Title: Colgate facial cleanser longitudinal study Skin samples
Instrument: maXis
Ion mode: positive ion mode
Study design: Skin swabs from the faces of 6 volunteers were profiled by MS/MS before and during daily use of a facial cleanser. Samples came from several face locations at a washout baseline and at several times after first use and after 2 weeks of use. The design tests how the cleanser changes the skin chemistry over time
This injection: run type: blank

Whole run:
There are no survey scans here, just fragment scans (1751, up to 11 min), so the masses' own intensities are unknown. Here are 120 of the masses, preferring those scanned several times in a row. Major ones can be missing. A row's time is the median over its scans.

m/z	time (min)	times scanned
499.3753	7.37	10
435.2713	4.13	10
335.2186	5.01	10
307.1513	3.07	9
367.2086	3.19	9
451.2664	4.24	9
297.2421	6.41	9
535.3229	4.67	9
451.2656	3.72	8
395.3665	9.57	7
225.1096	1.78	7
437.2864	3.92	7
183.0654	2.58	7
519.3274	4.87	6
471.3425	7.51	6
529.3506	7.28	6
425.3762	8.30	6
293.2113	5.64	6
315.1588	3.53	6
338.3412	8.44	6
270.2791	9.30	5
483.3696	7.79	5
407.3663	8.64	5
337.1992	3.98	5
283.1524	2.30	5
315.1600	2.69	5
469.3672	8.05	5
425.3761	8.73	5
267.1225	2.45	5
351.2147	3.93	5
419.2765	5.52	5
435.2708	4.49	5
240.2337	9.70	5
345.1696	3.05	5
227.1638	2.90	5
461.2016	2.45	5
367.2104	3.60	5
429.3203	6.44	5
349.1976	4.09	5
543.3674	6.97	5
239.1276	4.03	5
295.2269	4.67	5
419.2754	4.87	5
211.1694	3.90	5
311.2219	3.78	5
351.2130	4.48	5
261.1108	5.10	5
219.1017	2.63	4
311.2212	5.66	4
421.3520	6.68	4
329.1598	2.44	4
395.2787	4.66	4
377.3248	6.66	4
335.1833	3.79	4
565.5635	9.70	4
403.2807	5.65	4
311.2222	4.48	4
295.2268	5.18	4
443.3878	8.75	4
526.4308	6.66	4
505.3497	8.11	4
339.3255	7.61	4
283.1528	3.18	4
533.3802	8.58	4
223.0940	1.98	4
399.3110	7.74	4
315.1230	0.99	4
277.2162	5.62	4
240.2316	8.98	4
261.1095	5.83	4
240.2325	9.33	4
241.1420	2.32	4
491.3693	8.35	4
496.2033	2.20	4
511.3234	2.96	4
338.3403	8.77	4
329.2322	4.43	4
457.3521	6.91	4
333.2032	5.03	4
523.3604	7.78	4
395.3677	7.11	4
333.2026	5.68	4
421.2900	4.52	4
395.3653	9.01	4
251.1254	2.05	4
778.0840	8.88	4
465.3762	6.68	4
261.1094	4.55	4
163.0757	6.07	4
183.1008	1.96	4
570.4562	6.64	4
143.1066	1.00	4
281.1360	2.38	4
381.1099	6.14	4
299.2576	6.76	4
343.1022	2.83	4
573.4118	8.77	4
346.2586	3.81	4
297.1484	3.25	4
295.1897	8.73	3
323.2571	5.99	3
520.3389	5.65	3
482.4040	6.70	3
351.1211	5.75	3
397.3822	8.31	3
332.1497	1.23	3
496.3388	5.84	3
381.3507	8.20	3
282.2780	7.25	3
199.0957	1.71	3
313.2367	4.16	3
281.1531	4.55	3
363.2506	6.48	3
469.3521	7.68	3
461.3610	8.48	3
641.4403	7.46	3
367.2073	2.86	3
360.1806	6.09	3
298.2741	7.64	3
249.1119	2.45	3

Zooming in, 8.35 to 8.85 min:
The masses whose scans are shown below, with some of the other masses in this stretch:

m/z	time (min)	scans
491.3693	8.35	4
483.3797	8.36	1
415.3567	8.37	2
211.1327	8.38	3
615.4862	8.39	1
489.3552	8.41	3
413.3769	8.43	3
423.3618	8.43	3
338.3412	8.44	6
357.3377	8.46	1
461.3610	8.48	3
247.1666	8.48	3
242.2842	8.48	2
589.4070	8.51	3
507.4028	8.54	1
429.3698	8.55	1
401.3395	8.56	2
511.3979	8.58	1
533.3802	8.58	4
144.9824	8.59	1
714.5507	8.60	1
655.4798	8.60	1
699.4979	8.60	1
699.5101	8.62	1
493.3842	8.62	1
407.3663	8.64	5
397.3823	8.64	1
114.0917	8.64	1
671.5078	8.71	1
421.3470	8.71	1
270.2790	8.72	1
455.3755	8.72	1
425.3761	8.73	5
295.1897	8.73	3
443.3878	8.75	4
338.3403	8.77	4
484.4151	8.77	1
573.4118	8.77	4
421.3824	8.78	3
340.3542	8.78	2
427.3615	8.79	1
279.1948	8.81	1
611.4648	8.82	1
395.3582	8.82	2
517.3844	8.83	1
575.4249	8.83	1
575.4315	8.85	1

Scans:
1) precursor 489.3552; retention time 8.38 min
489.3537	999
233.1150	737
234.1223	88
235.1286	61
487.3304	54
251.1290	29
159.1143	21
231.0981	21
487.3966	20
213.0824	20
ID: C28H50NaO5+; most likely C28H50O5 as [M+Na]+. No structure assigned. (p = 0.83).
Fragment ions:
  489.3537: precursor
  235.1286: C12H20NaO3+

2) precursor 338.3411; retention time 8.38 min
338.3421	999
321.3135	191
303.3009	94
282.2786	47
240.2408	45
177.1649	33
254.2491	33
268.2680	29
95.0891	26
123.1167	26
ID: Probably FA 22:1 amide, C22H43NO, as [M+H]+. (p = 0.90).
Fragment ions:
  338.3421: precursor
  321.3135: C22H41O+
  282.2786: C18H36NO+
  254.2491: C16H32NO+
  177.1649: C13H21+
  123.1167: C9H15+

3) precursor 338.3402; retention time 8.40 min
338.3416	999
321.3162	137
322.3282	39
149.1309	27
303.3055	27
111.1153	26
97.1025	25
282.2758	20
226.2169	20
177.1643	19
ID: Tentatively the lipid FA 22:1 amide (C22H43NO, [M+H]+). (p = 0.60).
Fragment ions:
  338.3416: precursor
  321.3162: C22H41O+
  303.3055: C22H39+
  226.2169: C14H28NO+
  177.1643: C13H21+
  149.1309: C11H17+
  111.1153: C8H15+

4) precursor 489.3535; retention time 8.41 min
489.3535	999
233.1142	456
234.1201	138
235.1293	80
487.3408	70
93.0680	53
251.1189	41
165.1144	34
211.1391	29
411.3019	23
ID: Tentative composition C30H49O5+. This scan alone may not settle the call.

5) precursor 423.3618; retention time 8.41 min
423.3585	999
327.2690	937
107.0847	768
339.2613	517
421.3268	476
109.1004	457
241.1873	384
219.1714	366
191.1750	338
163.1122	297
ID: Tentative composition C30H47O+.

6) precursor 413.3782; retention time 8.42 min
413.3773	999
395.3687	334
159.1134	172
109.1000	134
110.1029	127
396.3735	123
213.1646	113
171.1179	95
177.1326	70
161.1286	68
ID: Ion formula C29H49O+; adduct and structure open.

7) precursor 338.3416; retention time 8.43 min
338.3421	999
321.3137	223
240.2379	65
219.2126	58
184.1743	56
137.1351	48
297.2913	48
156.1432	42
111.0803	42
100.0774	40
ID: C22H44NO+; most likely C22H43NO as [M+H]+. No structure assigned.

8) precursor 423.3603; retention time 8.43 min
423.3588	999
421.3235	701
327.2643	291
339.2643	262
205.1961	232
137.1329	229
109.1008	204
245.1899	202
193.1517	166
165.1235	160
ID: Tentative composition C30H47O+. This scan alone may not settle the call.

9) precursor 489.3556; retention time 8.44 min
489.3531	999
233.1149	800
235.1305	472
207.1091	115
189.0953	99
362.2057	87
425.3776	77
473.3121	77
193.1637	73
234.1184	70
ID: Tentative composition C30H49O5+. (p = 0.54).
Fragment ions:
  489.3531: precursor
  233.1149: C14H17O3+

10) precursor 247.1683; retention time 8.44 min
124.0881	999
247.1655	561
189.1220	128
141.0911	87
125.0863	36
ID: Tentative composition C12H19N6+. This scan alone may not settle the call.

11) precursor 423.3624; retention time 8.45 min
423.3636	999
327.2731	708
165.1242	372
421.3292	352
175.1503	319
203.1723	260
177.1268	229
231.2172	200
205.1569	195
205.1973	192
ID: Tentative composition C30H47O+. This scan alone may not settle the call. Some main peaks are unassigned, so the spectrum may be mixed.

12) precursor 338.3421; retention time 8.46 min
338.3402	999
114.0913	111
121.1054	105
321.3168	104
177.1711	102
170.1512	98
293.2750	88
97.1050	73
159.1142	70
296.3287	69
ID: Tentative composition C22H44NO+.

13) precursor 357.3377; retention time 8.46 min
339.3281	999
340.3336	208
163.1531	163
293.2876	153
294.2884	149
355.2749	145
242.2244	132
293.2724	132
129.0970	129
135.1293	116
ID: Tentative composition C22H45O3+. This scan alone may not settle the call.

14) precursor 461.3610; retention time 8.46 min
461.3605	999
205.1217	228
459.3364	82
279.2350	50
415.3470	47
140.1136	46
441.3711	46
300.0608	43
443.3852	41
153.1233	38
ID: Tentative composition C29H49O4+.

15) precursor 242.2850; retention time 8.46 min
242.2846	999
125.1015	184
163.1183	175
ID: Ion formula C16H36N+; adduct and structure open. This scan alone may not settle the call.

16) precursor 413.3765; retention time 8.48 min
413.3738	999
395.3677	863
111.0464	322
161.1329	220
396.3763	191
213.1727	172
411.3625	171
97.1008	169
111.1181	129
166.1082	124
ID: Ion formula C29H49O+; adduct and structure open.

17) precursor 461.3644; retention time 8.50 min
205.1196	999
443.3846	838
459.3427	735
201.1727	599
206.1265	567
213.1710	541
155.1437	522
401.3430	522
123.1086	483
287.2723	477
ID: Precursor loses C2H4O2 to 401.3430. Small ions: 155.1437 C10H19O+.

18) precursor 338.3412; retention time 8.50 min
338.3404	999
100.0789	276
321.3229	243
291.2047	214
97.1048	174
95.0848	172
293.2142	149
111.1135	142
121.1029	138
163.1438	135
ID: Ion formula C22H44NO+; adduct and structure open. This scan alone may not settle the call.

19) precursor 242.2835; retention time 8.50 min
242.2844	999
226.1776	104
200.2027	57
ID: Tentative composition C16H36N+.

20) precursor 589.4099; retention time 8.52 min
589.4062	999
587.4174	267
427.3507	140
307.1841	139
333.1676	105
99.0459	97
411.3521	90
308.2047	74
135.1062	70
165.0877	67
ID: Unassigned.

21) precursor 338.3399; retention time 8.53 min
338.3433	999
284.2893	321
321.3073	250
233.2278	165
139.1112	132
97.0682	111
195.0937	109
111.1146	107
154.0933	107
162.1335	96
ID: Ion formula C22H44NO+; adduct and structure open. This scan alone may not settle the call.

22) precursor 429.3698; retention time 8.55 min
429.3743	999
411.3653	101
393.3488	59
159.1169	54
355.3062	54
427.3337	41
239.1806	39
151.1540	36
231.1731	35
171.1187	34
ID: Tentative composition C29H49O2+.

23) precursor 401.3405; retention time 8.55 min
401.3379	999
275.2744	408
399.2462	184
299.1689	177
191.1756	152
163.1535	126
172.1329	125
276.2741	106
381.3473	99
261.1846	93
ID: Tentative composition C27H45O2+.

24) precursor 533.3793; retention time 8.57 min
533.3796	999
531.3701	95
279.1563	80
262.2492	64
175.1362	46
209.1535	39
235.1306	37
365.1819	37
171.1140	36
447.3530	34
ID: Unassigned.

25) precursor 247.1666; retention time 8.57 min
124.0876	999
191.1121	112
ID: Tentative composition C12H19N6+. This scan alone may not settle the call. (p = 0.84).
Fragment ions:
  124.0876: C6H10N3+

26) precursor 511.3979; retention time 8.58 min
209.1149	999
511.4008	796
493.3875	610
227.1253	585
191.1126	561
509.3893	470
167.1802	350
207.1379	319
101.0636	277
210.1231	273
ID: Precursor loses H2O to 493.3875. Small ions: 167.1802 C12H23+.

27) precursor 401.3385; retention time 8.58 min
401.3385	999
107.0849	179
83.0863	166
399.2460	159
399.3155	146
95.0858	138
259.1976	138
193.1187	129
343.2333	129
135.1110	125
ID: Ion formula C27H45O2+; adduct and structure open. This scan alone may not settle the call.

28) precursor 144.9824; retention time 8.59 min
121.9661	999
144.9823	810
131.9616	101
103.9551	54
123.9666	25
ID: Tentative composition C5H2N2NaS+. This scan alone may not settle the call. Some main peaks are unassigned, so the spectrum may be mixed.

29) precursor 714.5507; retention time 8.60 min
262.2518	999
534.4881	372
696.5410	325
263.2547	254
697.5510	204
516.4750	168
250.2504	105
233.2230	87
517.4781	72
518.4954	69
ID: Tentatively the lipid HexCer 34:2;O3 (C40H75NO9, [M+H]+). (p = 0.58).
Fragment ions:
  696.5410: C40H74NO8+
  534.4881: C34H64NO3+
  518.4954: C34H64NO2+
  516.4750: C34H62NO2+
  262.2518: C18H32N+

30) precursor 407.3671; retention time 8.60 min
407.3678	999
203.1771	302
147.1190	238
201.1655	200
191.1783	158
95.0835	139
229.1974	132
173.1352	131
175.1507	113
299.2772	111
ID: Ion formula C30H47+; adduct and structure open. This scan alone may not settle the call.

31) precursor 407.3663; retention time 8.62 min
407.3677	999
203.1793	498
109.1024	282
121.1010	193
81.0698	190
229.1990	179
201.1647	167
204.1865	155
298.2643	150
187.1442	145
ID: Tentative composition C30H47+.

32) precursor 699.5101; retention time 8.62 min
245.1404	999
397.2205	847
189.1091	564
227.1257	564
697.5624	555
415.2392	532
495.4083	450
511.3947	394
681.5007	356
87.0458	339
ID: Precursor loses H2O to 681.5007.

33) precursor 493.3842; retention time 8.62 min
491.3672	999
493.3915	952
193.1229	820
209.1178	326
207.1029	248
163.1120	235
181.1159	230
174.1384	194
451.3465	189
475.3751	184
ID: Tentative composition C30H53O5+. This scan alone may not settle the call. Some main peaks are unassigned, so the spectrum may be mixed.

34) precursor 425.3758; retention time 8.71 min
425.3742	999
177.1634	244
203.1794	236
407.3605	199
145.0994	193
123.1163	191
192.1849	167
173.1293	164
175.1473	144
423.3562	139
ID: Tentative composition C30H49O+.

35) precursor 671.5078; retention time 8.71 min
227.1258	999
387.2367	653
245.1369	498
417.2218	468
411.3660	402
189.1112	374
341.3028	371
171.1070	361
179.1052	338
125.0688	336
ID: Formula candidates: C39H67N4O5+ 0.16.

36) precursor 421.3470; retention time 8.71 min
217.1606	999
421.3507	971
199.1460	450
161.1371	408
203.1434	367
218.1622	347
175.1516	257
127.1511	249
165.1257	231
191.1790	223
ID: Unknown.

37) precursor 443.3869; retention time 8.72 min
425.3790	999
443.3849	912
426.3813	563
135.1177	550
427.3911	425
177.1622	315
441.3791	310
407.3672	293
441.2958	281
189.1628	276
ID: Ion formula C30H51O2+; adduct and structure open.

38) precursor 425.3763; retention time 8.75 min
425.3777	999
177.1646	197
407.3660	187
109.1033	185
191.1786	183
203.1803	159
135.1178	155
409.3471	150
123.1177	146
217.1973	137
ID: Ion formula C30H49O+; adduct and structure open. (p = 0.99).
Fragment ions:
  425.3777: precursor
  409.3471: C29H45O+
  407.3660: C30H47+
  203.1803: C15H23+
  191.1786: C14H23+
  177.1646: C13H21+
  135.1178: C10H15+
  123.1177: C9H15+

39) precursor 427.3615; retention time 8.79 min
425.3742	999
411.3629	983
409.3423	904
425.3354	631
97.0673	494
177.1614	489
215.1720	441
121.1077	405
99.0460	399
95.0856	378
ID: Small ions: 95.0856 C7H11+.

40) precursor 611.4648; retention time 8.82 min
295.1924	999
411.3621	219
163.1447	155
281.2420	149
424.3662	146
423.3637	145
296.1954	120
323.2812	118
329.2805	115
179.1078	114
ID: Tentative composition C39H63O5+. This spectrum alone may not be enough to confirm it. (p = 0.52).
Fragment ions:
  423.3637: C30H47O+
  411.3621: C29H47O+
  295.1924: C17H27O4+
  179.1078: C11H15O2+

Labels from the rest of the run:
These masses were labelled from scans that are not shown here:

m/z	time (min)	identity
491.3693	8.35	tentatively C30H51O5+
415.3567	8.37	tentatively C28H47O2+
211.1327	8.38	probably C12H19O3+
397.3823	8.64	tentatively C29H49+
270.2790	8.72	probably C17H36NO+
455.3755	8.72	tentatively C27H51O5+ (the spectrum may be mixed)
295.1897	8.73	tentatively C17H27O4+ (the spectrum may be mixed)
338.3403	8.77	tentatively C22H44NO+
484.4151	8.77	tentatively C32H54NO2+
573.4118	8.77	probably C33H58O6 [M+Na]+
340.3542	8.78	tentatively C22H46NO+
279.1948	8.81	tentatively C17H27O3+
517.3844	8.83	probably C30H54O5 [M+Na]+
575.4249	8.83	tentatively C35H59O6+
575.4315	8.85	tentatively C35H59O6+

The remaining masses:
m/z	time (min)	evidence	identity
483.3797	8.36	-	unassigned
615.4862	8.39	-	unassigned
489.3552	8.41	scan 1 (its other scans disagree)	probably C28H50O5 [M+Na]+
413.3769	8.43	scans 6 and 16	probably C29H49O+
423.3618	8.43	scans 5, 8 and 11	tentatively C30H47O+
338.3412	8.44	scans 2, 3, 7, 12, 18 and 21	likely FA 22:1 amide, C22H43NO [M+H]+, usually a lab contaminant
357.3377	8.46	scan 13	tentatively C22H45O3+
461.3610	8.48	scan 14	tentatively C29H49O4+
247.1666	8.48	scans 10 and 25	tentatively C12H19N6+
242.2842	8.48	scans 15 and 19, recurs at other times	probably C16H36N+ (perhaps background, or a peak's tail)
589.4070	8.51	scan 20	unassigned
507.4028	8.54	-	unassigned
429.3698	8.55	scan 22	tentatively C29H49O2+
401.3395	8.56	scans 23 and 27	tentatively C27H45O2+
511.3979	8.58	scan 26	unassigned
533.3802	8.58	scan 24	unassigned
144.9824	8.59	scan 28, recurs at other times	tentatively C5H2N2NaS+ (the spectrum may be mixed) (perhaps background, or a peak's tail)
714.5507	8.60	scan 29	tentatively HexCer 34:2;O3, C40H75NO9 [M+H]+
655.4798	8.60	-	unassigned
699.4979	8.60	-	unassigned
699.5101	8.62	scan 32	unassigned
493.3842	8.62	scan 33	tentatively C30H53O5+ (the spectrum may be mixed)
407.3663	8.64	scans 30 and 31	probably C30H47+
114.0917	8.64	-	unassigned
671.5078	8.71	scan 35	unassigned
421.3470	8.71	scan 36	unassigned
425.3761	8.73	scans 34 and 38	tentatively C30H49O+
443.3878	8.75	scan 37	probably C30H51O2+
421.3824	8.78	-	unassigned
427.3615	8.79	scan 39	unassigned
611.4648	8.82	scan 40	tentatively C39H63O5+
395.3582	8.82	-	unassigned